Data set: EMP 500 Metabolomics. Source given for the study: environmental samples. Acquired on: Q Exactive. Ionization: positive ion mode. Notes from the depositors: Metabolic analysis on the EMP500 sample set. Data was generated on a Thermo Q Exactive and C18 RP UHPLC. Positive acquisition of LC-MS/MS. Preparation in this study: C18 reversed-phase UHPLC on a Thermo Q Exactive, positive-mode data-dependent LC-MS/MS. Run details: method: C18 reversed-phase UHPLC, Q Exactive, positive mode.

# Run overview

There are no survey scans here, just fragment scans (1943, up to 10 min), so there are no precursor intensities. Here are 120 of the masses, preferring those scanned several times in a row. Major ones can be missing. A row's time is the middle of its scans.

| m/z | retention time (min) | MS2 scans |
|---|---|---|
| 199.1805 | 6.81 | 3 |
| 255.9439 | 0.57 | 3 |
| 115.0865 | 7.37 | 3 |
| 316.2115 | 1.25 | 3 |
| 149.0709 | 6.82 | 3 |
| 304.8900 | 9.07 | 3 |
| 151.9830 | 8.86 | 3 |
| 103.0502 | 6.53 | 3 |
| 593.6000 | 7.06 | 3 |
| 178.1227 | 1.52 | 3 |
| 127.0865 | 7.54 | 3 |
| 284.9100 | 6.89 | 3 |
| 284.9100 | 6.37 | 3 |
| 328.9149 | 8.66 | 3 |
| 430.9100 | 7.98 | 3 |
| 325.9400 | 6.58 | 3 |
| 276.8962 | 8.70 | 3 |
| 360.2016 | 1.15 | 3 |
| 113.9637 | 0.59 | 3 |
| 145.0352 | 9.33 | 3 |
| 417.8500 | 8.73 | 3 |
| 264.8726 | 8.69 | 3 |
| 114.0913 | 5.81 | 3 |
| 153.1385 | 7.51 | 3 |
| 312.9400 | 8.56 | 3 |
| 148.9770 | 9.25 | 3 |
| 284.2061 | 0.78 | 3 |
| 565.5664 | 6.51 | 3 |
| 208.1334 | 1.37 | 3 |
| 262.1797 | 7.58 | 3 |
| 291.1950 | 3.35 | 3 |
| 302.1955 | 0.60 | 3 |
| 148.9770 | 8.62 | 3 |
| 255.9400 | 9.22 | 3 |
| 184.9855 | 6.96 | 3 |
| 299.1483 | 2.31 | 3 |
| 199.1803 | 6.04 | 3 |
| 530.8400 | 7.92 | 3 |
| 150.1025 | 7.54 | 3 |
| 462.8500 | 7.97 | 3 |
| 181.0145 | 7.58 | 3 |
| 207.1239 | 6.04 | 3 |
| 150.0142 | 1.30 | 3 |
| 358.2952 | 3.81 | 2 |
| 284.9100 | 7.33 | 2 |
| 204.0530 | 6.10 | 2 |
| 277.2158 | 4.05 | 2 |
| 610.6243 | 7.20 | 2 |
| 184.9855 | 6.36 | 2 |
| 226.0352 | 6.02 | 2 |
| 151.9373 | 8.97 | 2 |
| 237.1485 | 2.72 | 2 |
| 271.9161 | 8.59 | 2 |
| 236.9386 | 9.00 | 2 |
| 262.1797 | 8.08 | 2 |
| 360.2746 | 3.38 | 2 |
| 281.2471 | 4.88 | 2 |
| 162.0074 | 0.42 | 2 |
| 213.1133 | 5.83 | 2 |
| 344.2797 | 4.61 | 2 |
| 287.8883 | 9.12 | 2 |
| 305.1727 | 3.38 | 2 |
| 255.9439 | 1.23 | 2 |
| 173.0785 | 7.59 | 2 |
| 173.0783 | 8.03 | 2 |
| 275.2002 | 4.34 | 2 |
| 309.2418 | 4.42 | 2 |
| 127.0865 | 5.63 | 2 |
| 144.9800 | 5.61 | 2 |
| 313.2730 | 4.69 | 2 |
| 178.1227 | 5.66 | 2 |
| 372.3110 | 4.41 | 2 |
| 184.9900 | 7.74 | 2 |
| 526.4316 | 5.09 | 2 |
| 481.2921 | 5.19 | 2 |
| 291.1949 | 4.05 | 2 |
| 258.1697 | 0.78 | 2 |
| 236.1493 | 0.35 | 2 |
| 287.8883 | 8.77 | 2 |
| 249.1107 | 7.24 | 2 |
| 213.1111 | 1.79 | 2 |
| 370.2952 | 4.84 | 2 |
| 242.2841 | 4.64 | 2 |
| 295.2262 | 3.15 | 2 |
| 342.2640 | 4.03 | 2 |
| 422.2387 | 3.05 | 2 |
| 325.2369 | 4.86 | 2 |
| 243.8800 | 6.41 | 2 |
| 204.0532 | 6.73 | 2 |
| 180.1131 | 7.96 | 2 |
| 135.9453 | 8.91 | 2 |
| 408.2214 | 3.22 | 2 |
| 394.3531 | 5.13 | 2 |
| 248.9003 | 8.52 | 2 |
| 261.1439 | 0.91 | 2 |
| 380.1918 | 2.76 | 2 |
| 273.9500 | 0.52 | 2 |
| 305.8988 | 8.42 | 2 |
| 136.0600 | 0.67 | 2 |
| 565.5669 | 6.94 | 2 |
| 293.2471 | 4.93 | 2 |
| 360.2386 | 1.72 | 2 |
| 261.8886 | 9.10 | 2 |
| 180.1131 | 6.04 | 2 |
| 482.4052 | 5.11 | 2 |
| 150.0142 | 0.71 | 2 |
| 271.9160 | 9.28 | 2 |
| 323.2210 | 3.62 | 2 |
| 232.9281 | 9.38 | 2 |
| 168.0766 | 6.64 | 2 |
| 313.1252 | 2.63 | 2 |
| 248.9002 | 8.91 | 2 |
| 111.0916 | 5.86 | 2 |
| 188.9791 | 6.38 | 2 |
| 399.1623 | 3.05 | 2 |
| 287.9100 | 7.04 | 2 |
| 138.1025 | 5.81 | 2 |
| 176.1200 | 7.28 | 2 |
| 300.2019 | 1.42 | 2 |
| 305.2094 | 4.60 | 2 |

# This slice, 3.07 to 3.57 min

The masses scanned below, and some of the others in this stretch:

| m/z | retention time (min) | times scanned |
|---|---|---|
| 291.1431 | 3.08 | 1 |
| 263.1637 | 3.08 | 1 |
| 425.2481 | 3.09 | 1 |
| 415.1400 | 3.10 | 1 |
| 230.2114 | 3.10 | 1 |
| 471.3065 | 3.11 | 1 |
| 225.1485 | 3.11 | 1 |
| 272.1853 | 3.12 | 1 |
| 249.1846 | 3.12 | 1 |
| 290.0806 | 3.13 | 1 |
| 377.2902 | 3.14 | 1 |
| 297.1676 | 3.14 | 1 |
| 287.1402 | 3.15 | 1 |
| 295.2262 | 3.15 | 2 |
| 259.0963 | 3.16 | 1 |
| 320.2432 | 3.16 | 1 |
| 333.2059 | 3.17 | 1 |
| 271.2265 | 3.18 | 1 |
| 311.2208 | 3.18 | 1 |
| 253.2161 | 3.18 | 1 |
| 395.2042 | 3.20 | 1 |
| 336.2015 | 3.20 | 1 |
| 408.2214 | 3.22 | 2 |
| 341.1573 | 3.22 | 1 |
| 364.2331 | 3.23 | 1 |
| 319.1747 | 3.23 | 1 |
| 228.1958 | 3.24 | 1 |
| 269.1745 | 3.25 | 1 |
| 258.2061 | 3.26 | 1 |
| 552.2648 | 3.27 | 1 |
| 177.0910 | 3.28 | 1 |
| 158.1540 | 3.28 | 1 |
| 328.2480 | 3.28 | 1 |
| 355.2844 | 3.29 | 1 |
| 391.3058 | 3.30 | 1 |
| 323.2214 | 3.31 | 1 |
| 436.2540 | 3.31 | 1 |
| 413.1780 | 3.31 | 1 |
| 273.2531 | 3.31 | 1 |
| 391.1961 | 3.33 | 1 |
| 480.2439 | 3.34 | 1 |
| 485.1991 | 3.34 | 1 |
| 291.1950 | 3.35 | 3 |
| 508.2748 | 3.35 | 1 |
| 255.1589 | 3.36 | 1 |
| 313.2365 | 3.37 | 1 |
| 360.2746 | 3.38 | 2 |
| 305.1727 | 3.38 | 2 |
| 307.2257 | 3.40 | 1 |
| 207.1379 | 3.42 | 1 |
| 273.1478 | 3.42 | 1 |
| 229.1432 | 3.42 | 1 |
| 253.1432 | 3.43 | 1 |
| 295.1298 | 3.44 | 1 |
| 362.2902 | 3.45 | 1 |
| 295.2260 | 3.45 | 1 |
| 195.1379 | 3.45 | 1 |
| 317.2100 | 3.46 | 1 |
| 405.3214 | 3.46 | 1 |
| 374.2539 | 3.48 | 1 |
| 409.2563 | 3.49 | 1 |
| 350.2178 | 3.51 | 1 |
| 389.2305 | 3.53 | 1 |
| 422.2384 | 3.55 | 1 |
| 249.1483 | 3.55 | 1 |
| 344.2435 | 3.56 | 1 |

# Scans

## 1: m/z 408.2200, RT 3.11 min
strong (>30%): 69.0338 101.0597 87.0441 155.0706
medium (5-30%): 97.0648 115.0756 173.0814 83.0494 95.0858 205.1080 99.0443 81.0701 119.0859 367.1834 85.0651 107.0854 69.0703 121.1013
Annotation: Ion formula probably C18H34NO9+. Another ion of the same compound would help confirm this. (p = 0.56).
Fragment ions:
  m/z 69.0338 C4H5O+
  m/z 69.0703 C5H9+
  m/z 81.0701 C6H9+
  m/z 83.0494 C5H7O+
  m/z 85.0651 C5H9O+
  m/z 87.0441 C4H7O2+
  m/z 95.0858 C7H11+
  m/z 97.0648 C6H9O+
  m/z 99.0443 C5H7O2+
  m/z 101.0597 C5H9O2+
  m/z 107.0854 C8H11+
  m/z 115.0756 C6H11O2+
  m/z 119.0859 C9H11+
  m/z 121.1013 C9H13+
  m/z 155.0706 C8H11O3+
  m/z 173.0814 C8H13O4+
  m/z 205.1080 C9H17O5+

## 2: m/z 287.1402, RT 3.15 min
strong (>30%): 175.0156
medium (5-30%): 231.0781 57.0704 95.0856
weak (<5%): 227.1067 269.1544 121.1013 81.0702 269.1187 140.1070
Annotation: Ion C14H24O4P+, likely [M+H]+ of C14H23O4P; structure open. (p = 0.95).
Fragment ions:
  m/z 57.0704 C4H9+
  m/z 81.0702 C6H9+
  m/z 95.0856 C7H11+
  m/z 121.1013 C9H13+
  m/z 175.0156 C6H8O4P+
  m/z 231.0781 C10H16O4P+
Candidates for C14H23O4P [M+H]+, with the chance of each:
  dibutyl phenyl phosphate, CCCCOP(=O)(OCCCC)Oc1ccccc1 (20%)
  other (80%)

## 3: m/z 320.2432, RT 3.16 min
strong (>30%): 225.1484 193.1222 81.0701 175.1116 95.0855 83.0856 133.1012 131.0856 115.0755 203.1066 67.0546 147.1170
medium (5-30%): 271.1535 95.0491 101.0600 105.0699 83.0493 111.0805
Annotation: Ion formula C16H34NO5+; adduct and structure open. Another ion of the same compound would help confirm this. (p = 0.90).
Fragment ions:
  m/z 67.0546 C5H7+
  m/z 81.0701 C6H9+
  m/z 83.0493 C5H7O+
  m/z 83.0856 C6H11+
  m/z 95.0491 C6H7O+
  m/z 95.0855 C7H11+
  m/z 101.0600 C5H9O2+
  m/z 105.0699 C8H9+
  m/z 111.0805 C7H11O+
  m/z 115.0755 C6H11O2+
  m/z 131.0856 C10H11+
  m/z 133.1012 C10H13+
  m/z 147.1170 C11H15+
  m/z 175.1116 C12H15O+
  m/z 225.1484 C13H21O3+

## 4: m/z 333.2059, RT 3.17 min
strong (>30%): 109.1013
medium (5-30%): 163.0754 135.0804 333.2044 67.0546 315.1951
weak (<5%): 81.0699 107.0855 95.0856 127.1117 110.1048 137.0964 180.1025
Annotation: Ion formula C20H29O4+; adduct and structure open. (p = 1.00). Likely class: Prenol lipids.
Fragment ions:
  m/z 67.0546 C5H7+
  m/z 81.0699 C6H9+
  m/z 107.0855 C8H11+
  m/z 109.1013 C8H13+
  m/z 135.0804 C9H11O+
  m/z 163.0754 C10H11O2+
  m/z 315.1951 C20H27O3+
  m/z 333.2044 precursor

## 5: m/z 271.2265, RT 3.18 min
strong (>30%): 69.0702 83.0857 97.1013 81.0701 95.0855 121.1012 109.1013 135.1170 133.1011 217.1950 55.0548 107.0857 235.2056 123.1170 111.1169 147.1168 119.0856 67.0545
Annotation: Level 3: related to the [M+H]+ ion of Nephrosteranic acid, CCCCCCCCCCCC1OC(=O)C(C)C1C(=O)O, with -CO (-27.9949 Da). 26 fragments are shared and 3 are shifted. Likely C16H30O3, observed as [M+H]+. The formula is firmer than the structure.
Fragment ions:
  m/z 55.0548 C4H7+
  m/z 67.0545 C5H7+
  m/z 69.0702 C5H9+
  m/z 81.0701 C6H9+
  m/z 83.0857 C6H11+
  m/z 95.0855 C7H11+
  m/z 97.1013 C7H13+
  m/z 107.0857 C8H11+
  m/z 109.1013 C8H13+
  m/z 119.0856 C9H11+
  m/z 121.1012 C9H13+
  m/z 123.1170 C9H15+
  m/z 133.1011 C10H13+
  m/z 135.1170 C10H15+
  m/z 147.1168 C11H15+
  m/z 217.1950 C16H25+
  m/z 235.2056 C16H27O+

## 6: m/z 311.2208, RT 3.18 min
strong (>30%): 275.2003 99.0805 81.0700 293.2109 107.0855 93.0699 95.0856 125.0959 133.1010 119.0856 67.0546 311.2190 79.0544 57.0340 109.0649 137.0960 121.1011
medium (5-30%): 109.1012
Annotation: Ion formula C18H31O4+; adduct and structure open. (p = 1.00).
Fragment ions:
  m/z 57.0340 C3H5O+
  m/z 67.0546 C5H7+
  m/z 79.0544 C6H7+
  m/z 81.0700 C6H9+
  m/z 93.0699 C7H9+
  m/z 95.0856 C7H11+
  m/z 99.0805 C6H11O+
  m/z 107.0855 C8H11+
  m/z 109.0649 C7H9O+
  m/z 109.1012 C8H13+
  m/z 119.0856 C9H11+
  m/z 121.1011 C9H13+
  m/z 125.0959 C8H13O+
  m/z 133.1010 C10H13+
  m/z 137.0960 C9H13O+
  m/z 275.2003 C18H27O2+
  m/z 293.2109 C18H29O3+
  m/z 311.2190 precursor

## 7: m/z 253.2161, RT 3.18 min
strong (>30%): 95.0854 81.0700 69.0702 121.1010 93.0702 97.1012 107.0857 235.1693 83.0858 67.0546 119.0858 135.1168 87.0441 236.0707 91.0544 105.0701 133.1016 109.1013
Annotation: Comes out with scan 5, and together they fit one molecule, C16H30O3, as [M+H]+ there and [M+H-H2O]+ here. So this ion is probably C16H29O2+.
Fragment ions:
  m/z 67.0546 C5H7+
  m/z 69.0702 C5H9+
  m/z 81.0700 C6H9+
  m/z 83.0858 C6H11+
  m/z 87.0441 C4H7O2+
  m/z 91.0544 C7H7+
  m/z 93.0702 C7H9+
  m/z 95.0854 C7H11+
  m/z 97.1012 C7H13+
  m/z 105.0701 C8H9+
  m/z 107.0857 C8H11+
  m/z 109.1013 C8H13+
  m/z 119.0858 C9H11+
  m/z 121.1010 C9H13+
  m/z 133.1016 C10H13+
  m/z 135.1168 C10H15+

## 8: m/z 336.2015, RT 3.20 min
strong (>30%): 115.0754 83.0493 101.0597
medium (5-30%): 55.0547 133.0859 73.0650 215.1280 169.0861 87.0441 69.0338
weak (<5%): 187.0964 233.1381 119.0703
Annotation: Ion C15H30NO7+, likely [M+NH4]+ of C15H26O7; structure open. (p = 1.00).
Fragment ions:
  m/z 55.0547 C4H7+
  m/z 69.0338 C4H5O+
  m/z 73.0650 C4H9O+
  m/z 83.0493 C5H7O+
  m/z 87.0441 C4H7O2+
  m/z 101.0597 C5H9O2+
  m/z 115.0754 C6H11O2+
  m/z 133.0859 C6H13O3+
  m/z 169.0861 C9H13O3+
  m/z 187.0964 C9H15O4+
  m/z 215.1280 C11H19O4+

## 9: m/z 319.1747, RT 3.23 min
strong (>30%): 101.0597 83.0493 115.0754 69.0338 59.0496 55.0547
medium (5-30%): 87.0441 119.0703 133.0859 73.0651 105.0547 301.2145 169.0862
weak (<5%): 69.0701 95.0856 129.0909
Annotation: Elutes with scan 8, and the two masses fit one molecule, C15H26O7, as [M+NH4]+ there and [M+H]+ here. That would make the ion C15H27O7+.
Fragment ions:
  m/z 55.0547 C4H7+
  m/z 59.0496 C3H7O+
  m/z 69.0338 C4H5O+
  m/z 69.0701 C5H9+
  m/z 73.0651 C4H9O+
  m/z 83.0493 C5H7O+
  m/z 87.0441 C4H7O2+
  m/z 95.0856 C7H11+
  m/z 101.0597 C5H9O2+
  m/z 105.0547 C4H9O3+
  m/z 115.0754 C6H11O2+
  m/z 119.0703 C5H11O3+
  m/z 133.0859 C6H13O3+
  m/z 169.0862 C9H13O3+

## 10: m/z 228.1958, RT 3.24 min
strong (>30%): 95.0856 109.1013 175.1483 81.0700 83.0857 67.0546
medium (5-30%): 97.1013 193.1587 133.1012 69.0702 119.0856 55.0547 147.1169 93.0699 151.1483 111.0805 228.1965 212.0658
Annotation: Ion formula C13H26NO2+; adduct and structure open. (p = 1.00). Likely class: Fatty Acyls.
Fragment ions:
  m/z 55.0547 C4H7+
  m/z 67.0546 C5H7+
  m/z 69.0702 C5H9+
  m/z 81.0700 C6H9+
  m/z 83.0857 C6H11+
  m/z 93.0699 C7H9+
  m/z 95.0856 C7H11+
  m/z 97.1013 C7H13+
  m/z 109.1013 C8H13+
  m/z 111.0805 C7H11O+
  m/z 119.0856 C9H11+
  m/z 133.1012 C10H13+
  m/z 147.1169 C11H15+
  m/z 151.1483 C11H19+
  m/z 175.1483 C13H19+
  m/z 193.1587 C13H21O+
  m/z 228.1965 precursor

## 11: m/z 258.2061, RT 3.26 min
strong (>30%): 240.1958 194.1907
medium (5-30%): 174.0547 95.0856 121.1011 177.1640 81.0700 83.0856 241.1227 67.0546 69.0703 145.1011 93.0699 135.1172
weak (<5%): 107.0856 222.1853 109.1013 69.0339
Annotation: Ion C14H28NO3+, likely [M+H]+ of C14H27NO3; structure open. (p = 0.96).
Fragment ions:
  m/z 67.0546 C5H7+
  m/z 69.0339 C4H5O+
  m/z 69.0703 C5H9+
  m/z 81.0700 C6H9+
  m/z 83.0856 C6H11+
  m/z 93.0699 C7H9+
  m/z 95.0856 C7H11+
  m/z 107.0856 C8H11+
  m/z 109.1013 C8H13+
  m/z 121.1011 C9H13+
  m/z 135.1172 C10H15+
  m/z 145.1011 C11H13+
  m/z 177.1640 C13H21+
  m/z 194.1907 C13H24N+
  m/z 222.1853 C14H24NO+
  m/z 240.1958 C14H26NO2+
Candidates for C14H27NO3 [M+H]+, with the chance of each:
  14-amino-14-oxotetradecanoic acid, NC(=O)CCCCCCCCCCCCC(=O)O (in silico) (16%)
  other (84%)

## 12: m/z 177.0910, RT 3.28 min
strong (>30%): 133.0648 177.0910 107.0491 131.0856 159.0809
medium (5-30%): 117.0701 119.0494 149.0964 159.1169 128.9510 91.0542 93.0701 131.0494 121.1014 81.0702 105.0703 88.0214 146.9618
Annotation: Ion formula C11H13O2+; adduct and structure open. (p = 1.00).
Fragment ions:
  m/z 81.0702 C6H9+
  m/z 91.0542 C7H7+
  m/z 93.0701 C7H9+
  m/z 105.0703 C8H9+
  m/z 107.0491 C7H7O+
  m/z 117.0701 C9H9+
  m/z 119.0494 C8H7O+
  m/z 121.1014 C9H13+
  m/z 131.0494 C9H7O+
  m/z 131.0856 C10H11+
  m/z 133.0648 C9H9O+
  m/z 149.0964 C10H13O+
  m/z 159.0809 C11H11O+
  m/z 177.0910 precursor

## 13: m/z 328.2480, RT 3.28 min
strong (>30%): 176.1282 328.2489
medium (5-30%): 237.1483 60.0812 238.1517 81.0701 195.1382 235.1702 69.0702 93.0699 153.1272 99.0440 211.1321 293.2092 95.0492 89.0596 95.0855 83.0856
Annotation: Ion formula probably C18H34NO4+. (p = 0.57).
Fragment ions:
  m/z 60.0812 C3H10N+
  m/z 69.0702 C5H9+
  m/z 81.0701 C6H9+
  m/z 83.0856 C6H11+
  m/z 93.0699 C7H9+
  m/z 95.0492 C6H7O+
  m/z 95.0855 C7H11+
  m/z 99.0440 C5H7O2+
  m/z 153.1272 C10H17O+
  m/z 176.1282 C8H18NO3+
  m/z 195.1382 C12H19O2+
  m/z 211.1321 C12H19O3+
  m/z 235.1702 C15H23O2+
  m/z 328.2489 precursor

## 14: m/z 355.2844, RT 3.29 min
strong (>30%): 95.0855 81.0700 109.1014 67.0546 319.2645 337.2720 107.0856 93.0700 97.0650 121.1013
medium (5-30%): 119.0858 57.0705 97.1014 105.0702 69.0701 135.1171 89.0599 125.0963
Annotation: Level 3: related to FA 18:2;O, with +C3H6O (+58.0419 Da). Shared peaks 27, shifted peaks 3. So [M+H]+ of C21H38O4. Treat the relationship as a lead only.
Fragment ions:
  m/z 57.0705 C4H9+
  m/z 67.0546 C5H7+
  m/z 69.0701 C5H9+
  m/z 81.0700 C6H9+
  m/z 93.0700 C7H9+
  m/z 95.0855 C7H11+
  m/z 97.0650 C6H9O+
  m/z 97.1014 C7H13+
  m/z 105.0702 C8H9+
  m/z 107.0856 C8H11+
  m/z 109.1014 C8H13+
  m/z 119.0858 C9H11+
  m/z 121.1013 C9H13+
  m/z 125.0963 C8H13O+
  m/z 135.1171 C10H15+
  m/z 319.2645 C21H35O2+

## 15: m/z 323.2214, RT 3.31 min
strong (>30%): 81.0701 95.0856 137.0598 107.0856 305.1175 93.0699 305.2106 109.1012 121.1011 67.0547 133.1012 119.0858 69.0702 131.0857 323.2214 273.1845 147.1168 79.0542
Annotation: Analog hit: FA 18:3;O2 | [M+H-H2O]+ | delta +30.0106 | +CH2O. (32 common, 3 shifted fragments) Ion formula C19H31O4+. The link is tentative.
Fragment ions:
  m/z 67.0547 C5H7+
  m/z 69.0702 C5H9+
  m/z 79.0542 C6H7+
  m/z 81.0701 C6H9+
  m/z 93.0699 C7H9+
  m/z 95.0856 C7H11+
  m/z 107.0856 C8H11+
  m/z 109.1012 C8H13+
  m/z 119.0858 C9H11+
  m/z 121.1011 C9H13+
  m/z 131.0857 C10H11+
  m/z 133.1012 C10H13+
  m/z 137.0598 C8H9O2+
  m/z 147.1168 C11H15+
  m/z 305.2106 C19H29O3+
  m/z 323.2214 precursor

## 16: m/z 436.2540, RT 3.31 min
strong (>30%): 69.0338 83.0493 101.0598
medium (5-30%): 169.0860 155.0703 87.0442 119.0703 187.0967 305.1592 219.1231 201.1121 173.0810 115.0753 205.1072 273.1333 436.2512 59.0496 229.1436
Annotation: Ion C20H38NO9+, likely [M+NH4]+ of C20H34O9; structure open. (p = 0.98).
Fragment ions:
  m/z 59.0496 C3H7O+
  m/z 69.0338 C4H5O+
  m/z 83.0493 C5H7O+
  m/z 87.0442 C4H7O2+
  m/z 101.0598 C5H9O2+
  m/z 115.0753 C6H11O2+
  m/z 119.0703 C5H11O3+
  m/z 155.0703 C8H11O3+
  m/z 169.0860 C9H13O3+
  m/z 173.0810 C8H13O4+
  m/z 187.0967 C9H15O4+
  m/z 201.1121 C10H17O4+
  m/z 205.1072 C9H17O5+
  m/z 219.1231 C10H19O5+
  m/z 229.1436 C12H21O4+
  m/z 273.1333 C13H21O6+
  m/z 305.1592 C14H25O7+
  m/z 436.2512 precursor

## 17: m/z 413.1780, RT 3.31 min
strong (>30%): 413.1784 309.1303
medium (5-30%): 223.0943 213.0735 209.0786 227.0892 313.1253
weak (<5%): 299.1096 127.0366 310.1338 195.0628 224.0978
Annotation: Ion C18H30NaO9+, likely [M+Na]+ of C18H30O9; structure open. (p = 0.99).
Fragment ions:
  m/z 127.0366 C4H8NaO3+
  m/z 195.0628 C8H12NaO4+
  m/z 209.0786 C9H14NaO4+
  m/z 213.0735 C8H14NaO5+
  m/z 223.0943 C10H16NaO4+
  m/z 227.0892 C9H16NaO5+
  m/z 299.1096 C12H20NaO7+
  m/z 309.1303 C14H22NaO6+
  m/z 313.1253 C13H22NaO7+
  m/z 413.1784 precursor
Candidates for C18H30O9 [M+Na]+, with the chance of each:
  CCOC(=O)CC(C)OC(=O)CC(C)OC(=O)CC(C)OC(=O)CC(C)O (in silico) (19%)
  other (81%)

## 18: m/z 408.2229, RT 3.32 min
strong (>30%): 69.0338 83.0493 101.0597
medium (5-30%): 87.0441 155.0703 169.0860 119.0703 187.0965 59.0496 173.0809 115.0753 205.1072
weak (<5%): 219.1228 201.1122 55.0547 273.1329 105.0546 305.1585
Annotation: Ion C18H34NO9+, likely [M+NH4]+ of C18H30O9; structure open. (p = 0.98).
Fragment ions:
  m/z 55.0547 C4H7+
  m/z 59.0496 C3H7O+
  m/z 69.0338 C4H5O+
  m/z 83.0493 C5H7O+
  m/z 87.0441 C4H7O2+
  m/z 101.0597 C5H9O2+
  m/z 115.0753 C6H11O2+
  m/z 119.0703 C5H11O3+
  m/z 155.0703 C8H11O3+
  m/z 169.0860 C9H13O3+
  m/z 173.0809 C8H13O4+
  m/z 187.0965 C9H15O4+
  m/z 201.1122 C10H17O4+
  m/z 205.1072 C9H17O5+
  m/z 219.1228 C10H19O5+

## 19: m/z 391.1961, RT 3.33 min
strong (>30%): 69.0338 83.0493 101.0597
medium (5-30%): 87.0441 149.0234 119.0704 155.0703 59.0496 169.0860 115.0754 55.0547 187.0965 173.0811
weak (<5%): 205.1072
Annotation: Comes out with scan 17, and the two masses fit one molecule, C18H30O9, as [M+Na]+ there and [M+H]+ here. So this ion is probably C18H31O9+.
Fragment ions:
  m/z 55.0547 C4H7+
  m/z 59.0496 C3H7O+
  m/z 69.0338 C4H5O+
  m/z 83.0493 C5H7O+
  m/z 87.0441 C4H7O2+
  m/z 101.0597 C5H9O2+
  m/z 115.0754 C6H11O2+
  m/z 119.0704 C5H11O3+
  m/z 149.0234 C8H5O3+
  m/z 155.0703 C8H11O3+
  m/z 169.0860 C9H13O3+
  m/z 173.0811 C8H13O4+
  m/z 187.0965 C9H15O4+

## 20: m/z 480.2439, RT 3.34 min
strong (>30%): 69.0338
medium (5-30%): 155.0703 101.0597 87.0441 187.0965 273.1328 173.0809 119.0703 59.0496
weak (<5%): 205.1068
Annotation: Ion C21H38NO11+, likely [M+NH4]+ of C21H34O11; structure open. (p = 0.99). Likely class: Carboxylic acids and derivatives.
Fragment ions:
  m/z 59.0496 C3H7O+
  m/z 69.0338 C4H5O+
  m/z 87.0441 C4H7O2+
  m/z 101.0597 C5H9O2+
  m/z 119.0703 C5H11O3+
  m/z 155.0703 C8H11O3+
  m/z 173.0809 C8H13O4+
  m/z 187.0965 C9H15O4+
  m/z 205.1068 C9H17O5+
  m/z 273.1328 C13H21O6+
Candidates for C21H34O11 [M+NH4]+, with the chance of each:
  COC(=O)CC(C)OC(=O)CC(C)OC(=O)CC(C)OC(=O)CC(C)OC(=O)CC(C)O (in silico) (20%)
  other (80%)

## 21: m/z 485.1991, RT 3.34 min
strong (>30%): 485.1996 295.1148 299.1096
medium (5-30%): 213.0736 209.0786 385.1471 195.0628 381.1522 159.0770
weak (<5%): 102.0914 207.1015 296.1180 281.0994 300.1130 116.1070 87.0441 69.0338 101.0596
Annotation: Comes out with scan 20, and together they fit one molecule, C21H34O11, as [M+NH4]+ there and [M+Na]+ here. So this ion is probably C21H34NaO11+.
Fragment ions:
  m/z 69.0338 C4H5O+
  m/z 87.0441 C4H7O2+
  m/z 101.0596 C5H9O2+
  m/z 195.0628 C8H12NaO4+
  m/z 207.1015 C12H15O3+
  m/z 209.0786 C9H14NaO4+
  m/z 213.0736 C8H14NaO5+
  m/z 281.0994 C12H18NaO6+
  m/z 295.1148 C13H20NaO6+
  m/z 299.1096 C12H20NaO7+
  m/z 381.1522 C17H26NaO8+
  m/z 385.1471 C16H26NaO9+
  m/z 485.1996 precursor
Candidates for C21H34O11 [M+Na]+, with the chance of each:
  COC(=O)CC(C)OC(=O)CC(C)OC(=O)CC(C)OC(=O)CC(C)OC(=O)CC(C)O (in silico) (23%)
  other (77%)

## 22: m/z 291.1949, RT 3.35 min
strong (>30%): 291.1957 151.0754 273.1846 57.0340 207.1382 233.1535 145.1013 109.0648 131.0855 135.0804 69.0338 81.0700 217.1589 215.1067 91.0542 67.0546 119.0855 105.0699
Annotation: Ion formula C18H27O3+; adduct and structure open. (p = 1.00).
Fragment ions:
  m/z 57.0340 C3H5O+
  m/z 67.0546 C5H7+
  m/z 69.0338 C4H5O+
  m/z 81.0700 C6H9+
  m/z 91.0542 C7H7+
  m/z 105.0699 C8H9+
  m/z 109.0648 C7H9O+
  m/z 119.0855 C9H11+
  m/z 131.0855 C10H11+
  m/z 135.0804 C9H11O+
  m/z 145.1013 C11H13+
  m/z 151.0754 C9H11O2+
  m/z 207.1382 C13H19O2+
  m/z 217.1589 C15H21O+
  m/z 233.1535 C15H21O2+
  m/z 273.1846 C18H25O2+
  m/z 291.1957 precursor

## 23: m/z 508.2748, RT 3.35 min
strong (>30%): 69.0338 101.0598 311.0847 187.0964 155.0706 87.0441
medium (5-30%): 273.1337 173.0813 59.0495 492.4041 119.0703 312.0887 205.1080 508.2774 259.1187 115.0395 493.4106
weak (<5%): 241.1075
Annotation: Ion formula C23H42NO11+; adduct and structure open. (p = 0.97).
Fragment ions:
  m/z 59.0495 C3H7O+
  m/z 69.0338 C4H5O+
  m/z 87.0441 C4H7O2+
  m/z 101.0598 C5H9O2+
  m/z 115.0395 C5H7O3+
  m/z 119.0703 C5H11O3+
  m/z 155.0706 C8H11O3+
  m/z 173.0813 C8H13O4+
  m/z 187.0964 C9H15O4+
  m/z 205.1080 C9H17O5+
  m/z 259.1187 C12H19O6+
  m/z 273.1337 C13H21O6+
  m/z 508.2774 precursor

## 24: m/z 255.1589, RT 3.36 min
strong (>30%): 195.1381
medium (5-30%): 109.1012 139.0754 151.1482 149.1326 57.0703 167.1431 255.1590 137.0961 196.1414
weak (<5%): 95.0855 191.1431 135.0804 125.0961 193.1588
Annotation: Ion formula C14H23O4+; adduct and structure open. (p = 0.99).
Fragment ions:
  m/z 57.0703 C4H9+
  m/z 95.0855 C7H11+
  m/z 109.1012 C8H13+
  m/z 137.0961 C9H13O+
  m/z 139.0754 C8H11O2+
  m/z 149.1326 C11H17+
  m/z 151.1482 C11H19+
  m/z 167.1431 C11H19O+
  m/z 191.1431 C13H19O+
  m/z 195.1381 C12H19O2+
  m/z 255.1590 precursor

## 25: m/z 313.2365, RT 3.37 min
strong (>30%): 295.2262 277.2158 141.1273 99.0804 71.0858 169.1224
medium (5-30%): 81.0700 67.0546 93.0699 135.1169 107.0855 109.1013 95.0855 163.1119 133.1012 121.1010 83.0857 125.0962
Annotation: Level 3: related to FA 18:2;O, with +O (+15.9949 Da). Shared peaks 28, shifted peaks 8. Ion C18H33O4+, neutral C18H32O4. Most simply an extra oxygen (hydroxylated or oxidized form), position undetermined. The formula is firmer than the structure.
Fragment ions:
  m/z 67.0546 C5H7+
  m/z 71.0858 C5H11+
  m/z 81.0700 C6H9+
  m/z 83.0857 C6H11+
  m/z 93.0699 C7H9+
  m/z 95.0855 C7H11+
  m/z 99.0804 C6H11O+
  m/z 107.0855 C8H11+
  m/z 109.1013 C8H13+
  m/z 121.1010 C9H13+
  m/z 125.0962 C8H13O+
  m/z 133.1012 C10H13+
  m/z 135.1169 C10H15+
  m/z 163.1119 C11H15O+
  m/z 169.1224 C10H17O2+
  m/z 277.2158 C18H29O2+
  m/z 295.2262 C18H31O3+

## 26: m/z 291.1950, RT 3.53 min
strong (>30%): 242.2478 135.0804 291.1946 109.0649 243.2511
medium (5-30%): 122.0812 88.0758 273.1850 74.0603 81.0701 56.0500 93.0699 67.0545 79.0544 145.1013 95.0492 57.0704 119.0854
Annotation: Ion formula probably C18H27O3+. (p = 0.78).
Fragment ions:
  m/z 57.0704 C4H9+
  m/z 67.0545 C5H7+
  m/z 79.0544 C6H7+
  m/z 81.0701 C6H9+
  m/z 93.0699 C7H9+
  m/z 95.0492 C6H7O+
  m/z 109.0649 C7H9O+
  m/z 119.0854 C9H11+
  m/z 135.0804 C9H11O+
  m/z 145.1013 C11H13+
  m/z 273.1850 C18H25O2+
  m/z 291.1946 precursor

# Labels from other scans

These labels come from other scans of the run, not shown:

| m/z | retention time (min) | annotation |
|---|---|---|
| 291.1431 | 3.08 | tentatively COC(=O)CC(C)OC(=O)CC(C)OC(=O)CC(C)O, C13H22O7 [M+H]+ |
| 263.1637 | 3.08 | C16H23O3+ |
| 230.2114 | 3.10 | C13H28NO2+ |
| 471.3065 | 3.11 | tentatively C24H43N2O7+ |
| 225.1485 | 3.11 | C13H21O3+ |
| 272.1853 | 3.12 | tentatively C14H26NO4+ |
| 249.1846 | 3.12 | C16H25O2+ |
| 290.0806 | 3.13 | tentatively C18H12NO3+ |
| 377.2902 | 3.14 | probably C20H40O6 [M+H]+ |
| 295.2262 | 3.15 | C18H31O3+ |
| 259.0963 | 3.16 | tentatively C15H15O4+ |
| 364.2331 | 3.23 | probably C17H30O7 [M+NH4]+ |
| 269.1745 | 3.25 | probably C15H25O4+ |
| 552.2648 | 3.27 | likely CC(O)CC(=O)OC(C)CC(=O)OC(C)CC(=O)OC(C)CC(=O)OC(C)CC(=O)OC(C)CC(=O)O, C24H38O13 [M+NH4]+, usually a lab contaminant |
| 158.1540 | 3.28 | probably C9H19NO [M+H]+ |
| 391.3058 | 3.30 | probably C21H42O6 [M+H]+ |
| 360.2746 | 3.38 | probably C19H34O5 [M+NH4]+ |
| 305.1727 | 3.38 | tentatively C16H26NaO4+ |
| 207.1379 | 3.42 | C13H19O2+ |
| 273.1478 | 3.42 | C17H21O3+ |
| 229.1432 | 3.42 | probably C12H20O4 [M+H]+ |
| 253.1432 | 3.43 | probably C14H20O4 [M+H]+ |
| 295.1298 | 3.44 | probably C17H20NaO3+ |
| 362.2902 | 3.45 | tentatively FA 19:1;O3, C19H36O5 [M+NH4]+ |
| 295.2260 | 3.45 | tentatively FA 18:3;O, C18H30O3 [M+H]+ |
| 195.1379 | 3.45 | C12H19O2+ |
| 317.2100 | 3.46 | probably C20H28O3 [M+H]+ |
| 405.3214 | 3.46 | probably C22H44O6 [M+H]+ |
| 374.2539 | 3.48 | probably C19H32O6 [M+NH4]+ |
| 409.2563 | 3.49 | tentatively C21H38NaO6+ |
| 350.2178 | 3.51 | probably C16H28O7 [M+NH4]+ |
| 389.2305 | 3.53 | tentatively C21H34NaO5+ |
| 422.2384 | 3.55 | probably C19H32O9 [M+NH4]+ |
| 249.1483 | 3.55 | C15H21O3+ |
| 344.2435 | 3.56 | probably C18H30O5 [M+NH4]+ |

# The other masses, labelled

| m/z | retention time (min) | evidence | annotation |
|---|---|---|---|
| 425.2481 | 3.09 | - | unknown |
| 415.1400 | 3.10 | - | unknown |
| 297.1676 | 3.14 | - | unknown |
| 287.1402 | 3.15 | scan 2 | probably C14H23O4P [M+H]+ |
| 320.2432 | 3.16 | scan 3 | probably C16H34NO5+ |
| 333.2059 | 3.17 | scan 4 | C20H29O4+ |
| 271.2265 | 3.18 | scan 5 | probably C16H30O3 [M+H]+ |
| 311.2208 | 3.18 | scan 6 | C18H31O4+ |
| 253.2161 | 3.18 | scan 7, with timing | probably [M+H-H2O]+ of the molecule that gives 271.2265 (C16H30O3) |
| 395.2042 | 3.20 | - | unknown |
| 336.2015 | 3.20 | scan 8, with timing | probably [M+NH4]+ of the molecule that gives 319.1747 (C15H26O7) |
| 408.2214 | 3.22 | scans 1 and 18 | probably C18H30O9 [M+NH4]+ |
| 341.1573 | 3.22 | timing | probably [M+Na]+ of the molecule that gives 319.1747 (C15H26O7) |
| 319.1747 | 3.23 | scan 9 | probably C15H26O7 [M+H]+ |
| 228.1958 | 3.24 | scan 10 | C13H26NO2+ |
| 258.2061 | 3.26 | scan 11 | probably C14H27NO3 [M+H]+ |
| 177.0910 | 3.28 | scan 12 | C11H13O2+ |
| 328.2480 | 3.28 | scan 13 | tentatively C18H34NO4+ |
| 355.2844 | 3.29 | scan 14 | probably C21H38O4 [M+H]+ |
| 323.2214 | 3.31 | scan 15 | C19H31O4+ |
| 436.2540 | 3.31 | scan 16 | probably C20H34O9 [M+NH4]+ |
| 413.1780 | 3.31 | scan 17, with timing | probably [M+Na]+ of the molecule that gives 391.1961 (C18H30O9) |
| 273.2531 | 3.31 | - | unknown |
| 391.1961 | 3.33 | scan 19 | probably C18H30O9 [M+H]+ |
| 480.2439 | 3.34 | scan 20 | probably C21H34O11 [M+NH4]+ |
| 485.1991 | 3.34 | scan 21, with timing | probably [M+Na]+ of the molecule that gives 480.2439 (C21H34O11) |
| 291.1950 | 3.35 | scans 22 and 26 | C18H27O3+ |
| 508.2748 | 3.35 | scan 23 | C23H42NO11+ |
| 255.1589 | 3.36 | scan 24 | C14H23O4+ |
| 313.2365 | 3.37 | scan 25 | C18H33O4+ |
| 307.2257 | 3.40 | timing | probably [M+H-2H2O]+ of the molecule that gives 360.2746 (C19H34O5) |

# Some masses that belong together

- At 3.18 min, 2 masses probably come from one molecule, C16H30O3: 271.2265 [M+H]+ and 253.2161 [M+H-H2O]+.
- At 3.23 min, 3 masses probably come from one molecule, C15H26O7: 319.1747 [M+H]+, 341.1573 [M+Na]+ and 336.2015 [M+NH4]+.
- At 3.33 min, 2 masses probably come from one molecule, C18H30O9: 391.1961 [M+H]+ and 413.1780 [M+Na]+.
- At 3.34 min, 2 masses probably come from one molecule, C21H34O11: 480.2439 [M+NH4]+ and 485.1991 [M+Na]+.
- At 3.38 min, 2 masses probably come from one molecule, C19H34O5: 360.2746 [M+NH4]+ and 307.2257 [M+H-2H2O]+.